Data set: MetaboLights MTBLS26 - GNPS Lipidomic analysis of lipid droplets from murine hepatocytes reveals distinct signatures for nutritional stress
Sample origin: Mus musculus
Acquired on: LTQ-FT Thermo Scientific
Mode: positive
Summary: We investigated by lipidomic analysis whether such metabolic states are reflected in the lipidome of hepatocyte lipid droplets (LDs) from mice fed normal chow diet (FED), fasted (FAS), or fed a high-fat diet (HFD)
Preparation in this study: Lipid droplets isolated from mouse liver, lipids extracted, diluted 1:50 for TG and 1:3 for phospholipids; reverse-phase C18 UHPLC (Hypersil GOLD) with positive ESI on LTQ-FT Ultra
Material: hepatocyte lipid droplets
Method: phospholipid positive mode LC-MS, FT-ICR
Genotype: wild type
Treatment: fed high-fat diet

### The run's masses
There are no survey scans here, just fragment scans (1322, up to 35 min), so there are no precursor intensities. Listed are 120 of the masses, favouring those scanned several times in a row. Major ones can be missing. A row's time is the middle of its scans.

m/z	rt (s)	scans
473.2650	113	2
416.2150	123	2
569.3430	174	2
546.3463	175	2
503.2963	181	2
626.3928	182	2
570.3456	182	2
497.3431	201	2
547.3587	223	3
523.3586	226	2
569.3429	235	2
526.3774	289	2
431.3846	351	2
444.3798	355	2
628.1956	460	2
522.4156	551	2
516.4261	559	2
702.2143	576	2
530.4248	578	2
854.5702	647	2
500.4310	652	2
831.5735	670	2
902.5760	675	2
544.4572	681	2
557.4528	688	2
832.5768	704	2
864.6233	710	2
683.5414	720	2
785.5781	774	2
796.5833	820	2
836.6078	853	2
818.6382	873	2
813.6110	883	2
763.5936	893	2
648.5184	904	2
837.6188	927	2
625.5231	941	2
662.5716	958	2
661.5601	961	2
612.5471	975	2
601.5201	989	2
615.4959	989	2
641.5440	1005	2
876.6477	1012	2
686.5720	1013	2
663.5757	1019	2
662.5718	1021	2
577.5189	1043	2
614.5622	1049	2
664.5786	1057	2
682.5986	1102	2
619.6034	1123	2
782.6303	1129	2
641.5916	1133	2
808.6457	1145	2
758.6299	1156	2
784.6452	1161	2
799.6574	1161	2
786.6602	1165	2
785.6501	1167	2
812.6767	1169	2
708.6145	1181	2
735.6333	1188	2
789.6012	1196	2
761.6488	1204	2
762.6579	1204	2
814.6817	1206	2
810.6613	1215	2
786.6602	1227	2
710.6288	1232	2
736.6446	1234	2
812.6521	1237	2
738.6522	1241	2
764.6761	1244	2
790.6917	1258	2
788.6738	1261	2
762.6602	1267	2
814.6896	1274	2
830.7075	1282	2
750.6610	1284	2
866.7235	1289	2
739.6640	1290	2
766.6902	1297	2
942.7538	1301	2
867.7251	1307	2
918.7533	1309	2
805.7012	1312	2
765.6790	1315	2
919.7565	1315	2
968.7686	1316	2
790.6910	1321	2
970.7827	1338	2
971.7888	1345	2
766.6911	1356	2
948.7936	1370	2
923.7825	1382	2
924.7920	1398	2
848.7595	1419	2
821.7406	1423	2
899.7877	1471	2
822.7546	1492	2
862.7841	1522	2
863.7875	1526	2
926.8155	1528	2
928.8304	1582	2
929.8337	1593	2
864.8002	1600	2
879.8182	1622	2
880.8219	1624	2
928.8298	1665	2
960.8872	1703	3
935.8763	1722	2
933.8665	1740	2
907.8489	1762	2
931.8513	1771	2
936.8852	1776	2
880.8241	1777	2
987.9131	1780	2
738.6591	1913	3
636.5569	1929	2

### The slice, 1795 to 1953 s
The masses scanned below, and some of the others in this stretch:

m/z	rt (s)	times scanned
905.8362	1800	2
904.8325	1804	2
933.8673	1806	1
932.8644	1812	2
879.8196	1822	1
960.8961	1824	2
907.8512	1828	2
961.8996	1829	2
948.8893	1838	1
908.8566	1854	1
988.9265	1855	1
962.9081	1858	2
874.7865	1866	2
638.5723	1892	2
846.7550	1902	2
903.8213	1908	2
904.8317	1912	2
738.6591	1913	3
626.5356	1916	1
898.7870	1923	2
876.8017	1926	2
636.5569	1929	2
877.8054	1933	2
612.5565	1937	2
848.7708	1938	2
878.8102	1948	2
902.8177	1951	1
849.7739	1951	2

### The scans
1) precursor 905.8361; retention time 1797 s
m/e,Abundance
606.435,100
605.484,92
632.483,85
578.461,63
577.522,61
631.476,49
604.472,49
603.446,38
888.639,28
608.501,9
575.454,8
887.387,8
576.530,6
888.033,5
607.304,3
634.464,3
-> Ion formula probably C57H110NO6+. What was isolated is the M+1 isotope of that ion.

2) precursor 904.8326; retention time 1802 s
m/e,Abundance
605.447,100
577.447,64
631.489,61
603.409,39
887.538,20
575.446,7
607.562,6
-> Ion formula probably C57H110NO6+. Some main peaks are unassigned, so the spectrum may be mixed.

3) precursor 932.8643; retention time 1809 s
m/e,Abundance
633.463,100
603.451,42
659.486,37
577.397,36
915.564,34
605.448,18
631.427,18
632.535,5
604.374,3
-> Ion formula probably C59H114NO6+. Some main peaks are unassigned, so the spectrum may be mixed.

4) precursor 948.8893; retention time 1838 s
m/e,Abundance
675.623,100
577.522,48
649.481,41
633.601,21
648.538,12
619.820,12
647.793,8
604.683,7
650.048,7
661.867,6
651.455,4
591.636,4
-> Ion formula probably C60H118NO6+.
Peak assignments:
- 675.623: C44H83O4+
- 577.522: C37H69O4+

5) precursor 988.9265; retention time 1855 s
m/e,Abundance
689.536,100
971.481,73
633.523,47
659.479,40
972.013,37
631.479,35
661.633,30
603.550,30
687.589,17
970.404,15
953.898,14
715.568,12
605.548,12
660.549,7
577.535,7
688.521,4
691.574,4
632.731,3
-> Ion formula probably C63H122NO6+. Some main peaks are unassigned, so the spectrum may be mixed.

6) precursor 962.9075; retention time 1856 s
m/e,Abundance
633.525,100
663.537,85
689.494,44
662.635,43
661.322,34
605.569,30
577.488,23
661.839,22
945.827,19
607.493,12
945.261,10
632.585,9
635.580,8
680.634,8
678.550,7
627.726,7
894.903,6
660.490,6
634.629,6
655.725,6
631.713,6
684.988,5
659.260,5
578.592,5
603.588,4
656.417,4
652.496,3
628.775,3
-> Ion formula probably C61H120NO6+. Some main peaks are unassigned, so the spectrum may be mixed.

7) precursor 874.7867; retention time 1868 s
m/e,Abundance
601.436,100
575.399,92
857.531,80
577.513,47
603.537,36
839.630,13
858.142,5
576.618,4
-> Ion formula probably C55H104NO6+. Some main peaks are unassigned, so the spectrum may be mixed.

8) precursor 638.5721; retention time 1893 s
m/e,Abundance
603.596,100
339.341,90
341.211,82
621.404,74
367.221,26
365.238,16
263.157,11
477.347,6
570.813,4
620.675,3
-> Ion formula probably C39H76NO5+. A better scan would help confirm this. Some main peaks are unassigned, so the spectrum may be mixed.

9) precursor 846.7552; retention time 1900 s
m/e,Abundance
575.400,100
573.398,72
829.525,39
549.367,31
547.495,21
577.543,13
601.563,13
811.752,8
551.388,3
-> Ion formula probably C53H100NO6+. A better scan would help confirm this. Some main peaks are unassigned, so the spectrum may be mixed.

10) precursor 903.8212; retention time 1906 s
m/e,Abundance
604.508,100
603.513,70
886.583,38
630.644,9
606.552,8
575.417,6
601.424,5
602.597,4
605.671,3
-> Ion formula probably C57H108NO6+. What was isolated is the M+1 isotope of that ion.

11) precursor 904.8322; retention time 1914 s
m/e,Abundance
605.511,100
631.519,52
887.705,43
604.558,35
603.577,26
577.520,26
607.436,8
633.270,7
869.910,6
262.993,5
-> C57H110NO6+; most likely C57H106O6 as [M+NH4]+. No structure assigned.

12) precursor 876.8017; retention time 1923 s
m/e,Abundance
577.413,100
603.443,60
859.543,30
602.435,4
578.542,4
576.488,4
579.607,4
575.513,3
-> Ion formula probably C55H106NO6+. A better scan would help confirm this. Some main peaks are unassigned, so the spectrum may be mixed.

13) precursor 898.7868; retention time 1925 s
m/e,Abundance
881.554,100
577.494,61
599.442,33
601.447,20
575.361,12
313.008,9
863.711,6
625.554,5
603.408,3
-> Ion formula probably C57H104NO6+. Some main peaks are unassigned, so the spectrum may be mixed.

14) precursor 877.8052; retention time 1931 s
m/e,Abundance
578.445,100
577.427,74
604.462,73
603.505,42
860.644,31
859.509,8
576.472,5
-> Ion formula probably C55H106NO6+. What was isolated is the M+1 isotope of that ion.

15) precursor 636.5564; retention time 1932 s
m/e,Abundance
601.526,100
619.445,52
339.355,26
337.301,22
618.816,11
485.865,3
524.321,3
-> Ion formula probably C39H74NO5+.

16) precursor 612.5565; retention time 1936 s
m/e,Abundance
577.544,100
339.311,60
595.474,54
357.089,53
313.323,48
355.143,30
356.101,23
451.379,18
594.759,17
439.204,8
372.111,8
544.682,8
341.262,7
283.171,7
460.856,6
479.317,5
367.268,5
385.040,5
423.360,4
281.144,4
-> Ion formula probably C37H74NO5+. A better scan would help confirm this. Some main peaks are unassigned, so the spectrum may be mixed.

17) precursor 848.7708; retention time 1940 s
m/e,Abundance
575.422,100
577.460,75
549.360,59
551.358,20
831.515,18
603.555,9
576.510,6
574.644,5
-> Ion formula probably C53H102NO6+. A better scan would help confirm this. Some main peaks are unassigned, so the spectrum may be mixed.

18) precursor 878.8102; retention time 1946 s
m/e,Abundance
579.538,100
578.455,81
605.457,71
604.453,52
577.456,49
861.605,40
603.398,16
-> Ion formula probably C55H106NO6+. What was isolated is the M+2 isotope of that ion.

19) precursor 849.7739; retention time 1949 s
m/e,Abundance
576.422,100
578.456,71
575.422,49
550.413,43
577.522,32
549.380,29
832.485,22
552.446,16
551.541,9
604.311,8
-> Ion formula probably C53H102NO6+. What was isolated is the M+1 isotope of that ion.

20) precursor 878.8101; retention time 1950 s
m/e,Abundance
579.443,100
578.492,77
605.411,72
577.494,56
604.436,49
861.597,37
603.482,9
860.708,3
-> Ion formula probably C55H106NO6+. What was isolated is the M+2 isotope of that ion.

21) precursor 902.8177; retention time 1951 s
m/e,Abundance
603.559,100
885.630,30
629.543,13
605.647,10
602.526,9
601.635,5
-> Ion formula probably C57H108NO6+.
Peak assignments:
- 603.559: C36H75O6+

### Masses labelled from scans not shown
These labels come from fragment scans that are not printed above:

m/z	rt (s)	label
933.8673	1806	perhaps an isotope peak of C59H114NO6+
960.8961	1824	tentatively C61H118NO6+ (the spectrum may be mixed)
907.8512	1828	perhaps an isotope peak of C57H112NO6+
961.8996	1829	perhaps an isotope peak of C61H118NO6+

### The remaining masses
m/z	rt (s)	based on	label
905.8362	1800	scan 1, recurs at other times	perhaps an isotope peak of C57H110NO6+ (perhaps background, or a peak's tail)
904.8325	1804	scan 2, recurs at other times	tentatively C57H110NO6+ (the spectrum may be mixed) (perhaps background, or a peak's tail)
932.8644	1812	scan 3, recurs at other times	tentatively C59H114NO6+ (the spectrum may be mixed) (perhaps background, or a peak's tail)
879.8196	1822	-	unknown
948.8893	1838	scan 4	tentatively C60H118NO6+
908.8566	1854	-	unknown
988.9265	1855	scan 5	tentatively C63H122NO6+ (the spectrum may be mixed)
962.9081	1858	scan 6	tentatively C61H120NO6+ (the spectrum may be mixed)
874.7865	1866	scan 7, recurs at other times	tentatively C55H104NO6+ (the spectrum may be mixed) (perhaps background, or a peak's tail)
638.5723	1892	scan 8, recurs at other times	tentatively C39H76NO5+ (the spectrum may be mixed) (perhaps background, or a peak's tail)
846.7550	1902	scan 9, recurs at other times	tentatively C53H100NO6+ (the spectrum may be mixed) (perhaps background, or a peak's tail)
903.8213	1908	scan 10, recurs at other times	perhaps an isotope peak of C57H108NO6+ (perhaps background, or a peak's tail)
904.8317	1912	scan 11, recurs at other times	probably C57H106O6 [M+NH4]+ (perhaps background, or a peak's tail)
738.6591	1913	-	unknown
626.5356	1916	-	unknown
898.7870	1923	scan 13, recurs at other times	tentatively C57H104NO6+ (the spectrum may be mixed) (perhaps background, or a peak's tail)
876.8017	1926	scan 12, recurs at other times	tentatively C55H106NO6+ (the spectrum may be mixed) (perhaps background, or a peak's tail)
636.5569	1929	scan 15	tentatively C39H74NO5+
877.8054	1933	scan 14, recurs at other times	perhaps an isotope peak of C55H106NO6+ (perhaps background, or a peak's tail)
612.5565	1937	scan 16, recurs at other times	tentatively C37H74NO5+ (the spectrum may be mixed) (perhaps background, or a peak's tail)
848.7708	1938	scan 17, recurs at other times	tentatively C53H102NO6+ (the spectrum may be mixed) (perhaps background, or a peak's tail)
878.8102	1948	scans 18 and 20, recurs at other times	perhaps an isotope peak of C55H106NO6+ (perhaps background, or a peak's tail)
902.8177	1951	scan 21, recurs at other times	tentatively C57H108NO6+ (perhaps background, or a peak's tail)
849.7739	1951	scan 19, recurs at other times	perhaps an isotope peak of C53H102NO6+ (perhaps background, or a peak's tail)